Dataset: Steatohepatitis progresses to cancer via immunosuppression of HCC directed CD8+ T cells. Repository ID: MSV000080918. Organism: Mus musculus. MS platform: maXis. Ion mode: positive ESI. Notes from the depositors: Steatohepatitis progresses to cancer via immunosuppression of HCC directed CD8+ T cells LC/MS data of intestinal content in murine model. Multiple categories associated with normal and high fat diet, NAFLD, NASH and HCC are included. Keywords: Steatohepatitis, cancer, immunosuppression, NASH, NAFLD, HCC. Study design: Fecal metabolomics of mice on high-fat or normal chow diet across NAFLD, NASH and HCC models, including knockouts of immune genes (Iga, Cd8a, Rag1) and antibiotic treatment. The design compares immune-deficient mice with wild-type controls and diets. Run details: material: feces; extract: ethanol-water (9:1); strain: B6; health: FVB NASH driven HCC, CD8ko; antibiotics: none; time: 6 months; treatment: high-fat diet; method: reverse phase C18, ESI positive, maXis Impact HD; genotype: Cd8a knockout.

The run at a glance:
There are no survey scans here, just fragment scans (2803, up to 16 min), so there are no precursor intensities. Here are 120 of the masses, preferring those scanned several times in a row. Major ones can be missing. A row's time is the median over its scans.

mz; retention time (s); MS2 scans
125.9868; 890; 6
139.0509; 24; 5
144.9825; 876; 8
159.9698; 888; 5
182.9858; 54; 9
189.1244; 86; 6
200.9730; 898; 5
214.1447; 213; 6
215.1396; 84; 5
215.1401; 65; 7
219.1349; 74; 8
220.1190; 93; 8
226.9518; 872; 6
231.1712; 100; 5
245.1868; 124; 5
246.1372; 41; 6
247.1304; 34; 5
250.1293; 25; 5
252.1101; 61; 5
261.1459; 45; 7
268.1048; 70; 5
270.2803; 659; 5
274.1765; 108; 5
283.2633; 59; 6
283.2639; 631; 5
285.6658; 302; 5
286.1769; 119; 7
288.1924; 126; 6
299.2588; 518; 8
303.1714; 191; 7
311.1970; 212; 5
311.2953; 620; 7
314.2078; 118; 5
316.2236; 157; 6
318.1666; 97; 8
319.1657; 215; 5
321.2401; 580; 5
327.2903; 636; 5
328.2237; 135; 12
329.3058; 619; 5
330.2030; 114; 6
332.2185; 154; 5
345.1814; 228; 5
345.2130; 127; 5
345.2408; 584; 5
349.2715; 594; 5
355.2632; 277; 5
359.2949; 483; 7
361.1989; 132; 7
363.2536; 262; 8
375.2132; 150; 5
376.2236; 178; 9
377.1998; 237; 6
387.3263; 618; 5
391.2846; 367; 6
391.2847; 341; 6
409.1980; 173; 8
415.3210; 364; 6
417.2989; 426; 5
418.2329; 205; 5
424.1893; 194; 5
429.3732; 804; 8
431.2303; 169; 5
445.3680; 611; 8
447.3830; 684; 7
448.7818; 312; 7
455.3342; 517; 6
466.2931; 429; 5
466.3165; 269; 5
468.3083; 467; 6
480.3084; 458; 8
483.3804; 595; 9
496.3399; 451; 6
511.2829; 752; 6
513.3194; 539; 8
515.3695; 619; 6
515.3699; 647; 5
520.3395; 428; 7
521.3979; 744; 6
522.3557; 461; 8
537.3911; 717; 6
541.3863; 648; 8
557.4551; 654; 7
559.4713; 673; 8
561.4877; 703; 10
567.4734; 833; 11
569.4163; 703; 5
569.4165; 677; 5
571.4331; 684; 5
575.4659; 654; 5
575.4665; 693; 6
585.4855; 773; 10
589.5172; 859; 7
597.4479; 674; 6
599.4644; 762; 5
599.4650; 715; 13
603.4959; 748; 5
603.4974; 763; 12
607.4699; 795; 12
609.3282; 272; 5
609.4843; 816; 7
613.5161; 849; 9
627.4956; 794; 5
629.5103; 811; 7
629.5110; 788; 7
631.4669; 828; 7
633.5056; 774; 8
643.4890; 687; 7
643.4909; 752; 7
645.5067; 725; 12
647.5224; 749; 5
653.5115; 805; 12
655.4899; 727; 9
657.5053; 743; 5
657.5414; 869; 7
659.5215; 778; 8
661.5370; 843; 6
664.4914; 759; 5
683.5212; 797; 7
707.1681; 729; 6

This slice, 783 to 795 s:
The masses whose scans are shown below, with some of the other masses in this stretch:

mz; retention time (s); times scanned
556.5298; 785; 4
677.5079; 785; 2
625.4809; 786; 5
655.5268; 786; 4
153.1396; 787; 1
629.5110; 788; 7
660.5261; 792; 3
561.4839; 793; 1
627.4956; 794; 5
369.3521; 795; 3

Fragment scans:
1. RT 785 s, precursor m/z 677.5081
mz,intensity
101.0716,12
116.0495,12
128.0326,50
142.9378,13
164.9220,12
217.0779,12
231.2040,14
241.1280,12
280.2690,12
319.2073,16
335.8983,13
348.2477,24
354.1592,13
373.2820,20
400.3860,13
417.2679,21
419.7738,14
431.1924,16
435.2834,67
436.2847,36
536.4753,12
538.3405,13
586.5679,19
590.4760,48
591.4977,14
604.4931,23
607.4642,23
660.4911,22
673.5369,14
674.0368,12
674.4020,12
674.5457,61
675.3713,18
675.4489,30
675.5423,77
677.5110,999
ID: The ion is C37H70N2NaO7+. This ion alone may not settle the call.

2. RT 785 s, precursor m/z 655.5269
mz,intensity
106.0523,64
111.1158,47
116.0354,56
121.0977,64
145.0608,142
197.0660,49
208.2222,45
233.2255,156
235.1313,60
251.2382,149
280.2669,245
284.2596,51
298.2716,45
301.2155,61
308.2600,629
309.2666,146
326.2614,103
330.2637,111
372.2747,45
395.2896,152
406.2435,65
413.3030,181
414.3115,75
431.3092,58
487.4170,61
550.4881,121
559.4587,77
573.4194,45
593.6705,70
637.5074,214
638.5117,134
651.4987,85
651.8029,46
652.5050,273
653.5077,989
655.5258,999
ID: Likely formula C37H70N2O7 ([M+H]+, ion C37H71N2O7+). Confidence 0.93.
Peaks: 111.1158 C8H15+; 116.0354 C4H6NO3+; 121.0977 C4H13N2O2+; 145.0608 C5H9N2O3+; 197.0660 C6H13O7+; 235.1313 C9H19N2O5+; 251.2382 C17H31O+; 280.2669 C18H34NO+; 284.2596 C17H34NO2+; 308.2600 C19H34NO2+; 330.2637 C18H36NO4+; 372.2747 C20H38NO5+; 413.3030 C22H41N2O5+; 431.3092 C22H43N2O6+; 487.4170 C27H55N2O5+; 550.4881 C34H64NO4+; 559.4587 C32H63O7+; 655.5258 precursor
Chance of each structure for C37H70N2O7 [M+H]+: CC(C)CCCCCCCCCCCC(=O)OC(CCCCCCCCCCCC(C)C)CC(=O)NCC(=O)NC(CO)C(=O)O (0.44); NAGlySer 15:0/17:0, CCCCCCCCCCCCCCC(=O)OC(CCCCCCCC)CCCCCCCC(=O)NCC(=O)NC(CO)C(=O)O (0.13); none of these (0.43)

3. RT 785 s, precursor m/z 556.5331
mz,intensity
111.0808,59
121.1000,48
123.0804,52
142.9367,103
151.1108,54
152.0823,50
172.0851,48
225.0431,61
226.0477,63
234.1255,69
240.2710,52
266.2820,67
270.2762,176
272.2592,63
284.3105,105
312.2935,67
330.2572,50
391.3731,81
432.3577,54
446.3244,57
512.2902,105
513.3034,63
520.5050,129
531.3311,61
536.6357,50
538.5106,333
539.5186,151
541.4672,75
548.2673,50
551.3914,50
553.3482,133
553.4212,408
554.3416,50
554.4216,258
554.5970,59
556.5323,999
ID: The ion is C34H70NO4+. A better scan would help confirm this.

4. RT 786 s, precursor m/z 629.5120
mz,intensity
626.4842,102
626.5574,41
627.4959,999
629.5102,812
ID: Ion formula probably C38H70NaO5+.

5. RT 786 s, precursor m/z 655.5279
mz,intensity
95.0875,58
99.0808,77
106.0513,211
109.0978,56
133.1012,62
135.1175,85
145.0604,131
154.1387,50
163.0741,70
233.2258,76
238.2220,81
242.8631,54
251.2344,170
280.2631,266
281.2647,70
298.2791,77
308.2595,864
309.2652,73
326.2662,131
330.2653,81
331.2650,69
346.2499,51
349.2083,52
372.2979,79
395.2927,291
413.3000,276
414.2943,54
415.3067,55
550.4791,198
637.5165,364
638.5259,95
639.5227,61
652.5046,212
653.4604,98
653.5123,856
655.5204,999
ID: Neutral losses: H2O to 637.5165. Small ions: 145.0604 C5H9N2O3+, 95.0875 C7H11+. No confident formula. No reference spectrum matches.

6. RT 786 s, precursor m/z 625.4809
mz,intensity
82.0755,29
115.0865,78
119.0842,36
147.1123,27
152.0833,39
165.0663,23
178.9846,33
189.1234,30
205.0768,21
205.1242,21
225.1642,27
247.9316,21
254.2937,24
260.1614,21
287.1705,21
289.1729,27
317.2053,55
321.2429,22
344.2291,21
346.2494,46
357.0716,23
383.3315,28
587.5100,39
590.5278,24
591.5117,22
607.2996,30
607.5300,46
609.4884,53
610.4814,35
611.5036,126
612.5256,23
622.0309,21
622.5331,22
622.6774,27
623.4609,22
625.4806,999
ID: Ion formula probably C38H66NaO5+. This ion alone may not settle the call.

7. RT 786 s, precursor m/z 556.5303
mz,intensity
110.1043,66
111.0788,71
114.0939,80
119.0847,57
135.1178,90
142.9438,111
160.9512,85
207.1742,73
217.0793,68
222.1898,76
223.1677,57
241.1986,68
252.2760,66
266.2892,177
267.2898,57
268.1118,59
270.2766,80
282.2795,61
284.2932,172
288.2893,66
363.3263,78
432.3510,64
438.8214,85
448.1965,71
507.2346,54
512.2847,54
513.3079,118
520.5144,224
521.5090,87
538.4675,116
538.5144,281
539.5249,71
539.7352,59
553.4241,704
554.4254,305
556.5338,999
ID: Ion formula probably C34H70NO4+.

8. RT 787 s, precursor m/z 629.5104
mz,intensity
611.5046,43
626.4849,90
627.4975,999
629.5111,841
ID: Ion formula probably C38H70NaO5+.

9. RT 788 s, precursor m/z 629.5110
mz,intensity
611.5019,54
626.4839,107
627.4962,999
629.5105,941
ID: Ion formula probably C38H70NaO5+.

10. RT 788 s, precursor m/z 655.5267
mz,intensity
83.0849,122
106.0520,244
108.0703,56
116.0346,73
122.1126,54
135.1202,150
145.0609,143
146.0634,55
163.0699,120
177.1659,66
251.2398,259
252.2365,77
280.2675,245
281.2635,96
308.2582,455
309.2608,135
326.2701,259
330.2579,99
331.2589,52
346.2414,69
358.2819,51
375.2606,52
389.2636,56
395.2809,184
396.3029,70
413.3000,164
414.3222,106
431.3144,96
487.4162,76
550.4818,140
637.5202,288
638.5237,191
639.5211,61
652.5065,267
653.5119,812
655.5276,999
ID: The ion is C37H71N2O7+. Confidence 1.00. Class: Carboxylic acids and derivatives.
Peaks: 83.0849 C6H11+; 106.0520 C3H8NO3+; 116.0346 C4H6NO3+; 145.0609 C5H9N2O3+; 177.1659 C13H21+; 251.2398 C17H31O+; 280.2675 C18H34NO+; 308.2582 C19H34NO2+; 326.2701 C19H36NO3+; 331.2589 C17H35N2O4+; 346.2414 C21H32NO3+; 389.2636 C19H37N2O6+; 413.3000 C22H41N2O5+; 414.3222 C23H44NO5+; 431.3144 C22H43N2O6+; 487.4162 C27H55N2O5+; 550.4818 C34H64NO4+; 637.5202 C37H69N2O6+; 655.5276 precursor

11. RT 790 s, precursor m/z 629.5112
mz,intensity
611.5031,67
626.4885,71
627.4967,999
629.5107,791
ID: Ion formula probably C38H70NaO5+.

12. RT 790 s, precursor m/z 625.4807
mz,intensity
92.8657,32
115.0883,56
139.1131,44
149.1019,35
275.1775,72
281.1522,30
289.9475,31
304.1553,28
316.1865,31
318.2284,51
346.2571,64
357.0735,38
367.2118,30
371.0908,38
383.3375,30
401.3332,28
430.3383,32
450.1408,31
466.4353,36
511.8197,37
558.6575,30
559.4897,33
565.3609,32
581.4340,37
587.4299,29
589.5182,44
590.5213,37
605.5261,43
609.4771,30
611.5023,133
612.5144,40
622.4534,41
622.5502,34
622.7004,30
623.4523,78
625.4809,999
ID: Ion formula probably C38H66NaO5+. This ion alone may not settle the call.

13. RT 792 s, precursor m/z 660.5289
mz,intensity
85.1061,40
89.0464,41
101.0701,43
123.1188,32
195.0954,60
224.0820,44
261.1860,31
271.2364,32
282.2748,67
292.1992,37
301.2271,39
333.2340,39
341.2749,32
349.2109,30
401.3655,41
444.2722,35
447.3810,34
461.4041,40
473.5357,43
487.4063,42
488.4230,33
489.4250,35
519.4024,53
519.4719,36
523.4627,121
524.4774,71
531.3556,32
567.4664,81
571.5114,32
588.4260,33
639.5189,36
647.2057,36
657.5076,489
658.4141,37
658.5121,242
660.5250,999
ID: Small ions: 123.1188 C9H15+, 101.0701 C4H9N2O+. No confident formula. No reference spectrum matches.

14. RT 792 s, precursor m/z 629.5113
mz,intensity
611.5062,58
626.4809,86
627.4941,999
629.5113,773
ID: Ion formula probably C38H70NaO5+.

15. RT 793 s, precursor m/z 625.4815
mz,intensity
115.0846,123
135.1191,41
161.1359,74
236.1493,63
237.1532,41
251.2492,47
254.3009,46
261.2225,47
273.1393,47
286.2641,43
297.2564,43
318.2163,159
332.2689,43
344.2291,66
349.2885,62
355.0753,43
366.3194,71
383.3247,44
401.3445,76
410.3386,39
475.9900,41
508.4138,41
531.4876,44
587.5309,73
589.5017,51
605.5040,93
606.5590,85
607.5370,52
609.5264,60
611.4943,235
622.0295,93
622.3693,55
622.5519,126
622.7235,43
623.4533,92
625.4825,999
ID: Ion formula probably C38H66NaO5+. This ion alone may not settle the call.

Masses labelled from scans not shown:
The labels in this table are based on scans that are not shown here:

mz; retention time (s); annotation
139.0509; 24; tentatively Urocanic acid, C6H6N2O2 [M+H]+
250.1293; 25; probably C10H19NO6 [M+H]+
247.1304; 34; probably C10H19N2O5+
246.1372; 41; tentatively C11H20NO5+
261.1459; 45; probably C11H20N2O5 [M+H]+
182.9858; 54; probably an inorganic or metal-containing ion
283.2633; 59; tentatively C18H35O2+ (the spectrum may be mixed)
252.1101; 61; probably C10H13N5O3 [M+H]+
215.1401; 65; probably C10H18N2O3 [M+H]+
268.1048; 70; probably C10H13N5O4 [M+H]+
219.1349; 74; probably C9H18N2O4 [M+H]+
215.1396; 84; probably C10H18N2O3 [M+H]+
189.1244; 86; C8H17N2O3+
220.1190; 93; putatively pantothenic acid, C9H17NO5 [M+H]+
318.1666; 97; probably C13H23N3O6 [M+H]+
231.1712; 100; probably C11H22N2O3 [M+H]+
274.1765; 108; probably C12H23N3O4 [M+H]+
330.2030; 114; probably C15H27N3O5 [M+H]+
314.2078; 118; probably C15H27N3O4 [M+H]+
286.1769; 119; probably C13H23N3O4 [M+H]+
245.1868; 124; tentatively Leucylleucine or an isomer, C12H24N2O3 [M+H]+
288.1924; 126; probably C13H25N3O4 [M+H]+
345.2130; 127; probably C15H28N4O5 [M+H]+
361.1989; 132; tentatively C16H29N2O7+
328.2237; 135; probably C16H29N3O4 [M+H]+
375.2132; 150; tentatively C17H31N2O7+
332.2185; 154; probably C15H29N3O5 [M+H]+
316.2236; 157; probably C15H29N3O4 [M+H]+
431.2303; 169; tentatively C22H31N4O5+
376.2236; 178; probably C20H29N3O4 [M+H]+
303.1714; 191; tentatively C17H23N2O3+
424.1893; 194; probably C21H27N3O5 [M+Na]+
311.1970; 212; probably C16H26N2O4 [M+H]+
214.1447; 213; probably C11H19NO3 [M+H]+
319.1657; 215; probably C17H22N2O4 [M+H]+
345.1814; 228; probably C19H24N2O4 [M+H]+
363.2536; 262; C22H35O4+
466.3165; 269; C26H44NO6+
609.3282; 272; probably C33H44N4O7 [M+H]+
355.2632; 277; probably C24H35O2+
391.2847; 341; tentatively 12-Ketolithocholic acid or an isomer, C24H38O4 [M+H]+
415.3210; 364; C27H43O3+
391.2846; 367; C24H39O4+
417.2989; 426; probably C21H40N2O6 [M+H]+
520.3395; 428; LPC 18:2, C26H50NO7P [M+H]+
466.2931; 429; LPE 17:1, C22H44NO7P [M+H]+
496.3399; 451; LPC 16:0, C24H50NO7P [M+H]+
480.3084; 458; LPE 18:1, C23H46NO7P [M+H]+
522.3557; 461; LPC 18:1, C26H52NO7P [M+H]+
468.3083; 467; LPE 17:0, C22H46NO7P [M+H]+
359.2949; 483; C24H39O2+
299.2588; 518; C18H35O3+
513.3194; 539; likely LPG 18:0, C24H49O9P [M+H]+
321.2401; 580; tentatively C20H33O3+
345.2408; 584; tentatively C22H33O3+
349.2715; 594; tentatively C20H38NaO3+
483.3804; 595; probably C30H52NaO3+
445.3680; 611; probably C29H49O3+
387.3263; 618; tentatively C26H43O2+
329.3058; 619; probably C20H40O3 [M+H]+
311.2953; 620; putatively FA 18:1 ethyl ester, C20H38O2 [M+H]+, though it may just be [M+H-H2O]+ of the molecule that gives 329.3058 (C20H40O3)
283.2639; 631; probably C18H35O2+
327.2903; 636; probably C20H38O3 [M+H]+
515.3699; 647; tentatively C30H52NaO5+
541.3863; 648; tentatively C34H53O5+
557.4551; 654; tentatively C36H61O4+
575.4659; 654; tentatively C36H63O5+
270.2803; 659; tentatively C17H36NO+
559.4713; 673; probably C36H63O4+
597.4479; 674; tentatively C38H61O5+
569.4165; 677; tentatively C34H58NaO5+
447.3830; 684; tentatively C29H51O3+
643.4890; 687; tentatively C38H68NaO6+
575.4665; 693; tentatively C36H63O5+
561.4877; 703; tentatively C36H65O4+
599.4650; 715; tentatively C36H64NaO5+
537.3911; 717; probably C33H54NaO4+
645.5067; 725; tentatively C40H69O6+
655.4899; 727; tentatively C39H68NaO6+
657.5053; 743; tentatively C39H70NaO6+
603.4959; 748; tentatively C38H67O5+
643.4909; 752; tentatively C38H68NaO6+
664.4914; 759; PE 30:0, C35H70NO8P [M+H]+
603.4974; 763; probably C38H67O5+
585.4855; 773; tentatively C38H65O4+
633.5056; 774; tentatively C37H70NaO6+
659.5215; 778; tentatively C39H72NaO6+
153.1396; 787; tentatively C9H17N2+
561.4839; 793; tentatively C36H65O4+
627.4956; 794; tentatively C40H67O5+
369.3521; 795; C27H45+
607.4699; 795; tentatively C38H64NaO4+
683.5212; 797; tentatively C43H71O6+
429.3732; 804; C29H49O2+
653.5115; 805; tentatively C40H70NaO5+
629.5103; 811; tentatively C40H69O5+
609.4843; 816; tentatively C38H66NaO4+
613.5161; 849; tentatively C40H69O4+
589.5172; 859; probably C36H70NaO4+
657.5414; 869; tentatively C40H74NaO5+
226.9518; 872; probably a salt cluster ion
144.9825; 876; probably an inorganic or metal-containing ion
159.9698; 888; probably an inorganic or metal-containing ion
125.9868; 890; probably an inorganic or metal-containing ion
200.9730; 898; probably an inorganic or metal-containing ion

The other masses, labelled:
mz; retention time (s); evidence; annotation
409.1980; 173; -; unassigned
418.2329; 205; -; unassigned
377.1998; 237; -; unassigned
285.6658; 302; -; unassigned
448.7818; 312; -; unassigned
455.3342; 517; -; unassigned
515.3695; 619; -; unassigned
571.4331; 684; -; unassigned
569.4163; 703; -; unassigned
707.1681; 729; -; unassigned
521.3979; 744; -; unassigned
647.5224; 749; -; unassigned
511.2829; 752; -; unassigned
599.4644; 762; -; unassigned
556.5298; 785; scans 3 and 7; probably C34H70NO4+
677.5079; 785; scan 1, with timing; probably [M+Na]+ of the molecule that gives 655.5268 (C37H70N2O7)
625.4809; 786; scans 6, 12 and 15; tentatively C38H66NaO5+
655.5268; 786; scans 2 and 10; probably C37H70N2O7 [M+H]+
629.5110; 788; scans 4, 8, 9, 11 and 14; tentatively C38H70NaO5+
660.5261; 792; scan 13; unassigned
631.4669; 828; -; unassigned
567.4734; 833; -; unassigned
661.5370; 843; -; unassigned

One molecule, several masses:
- At 786 s, 2 masses probably come from one molecule, C37H70N2O7: 655.5268 [M+H]+ and 677.5079 [M+Na]+.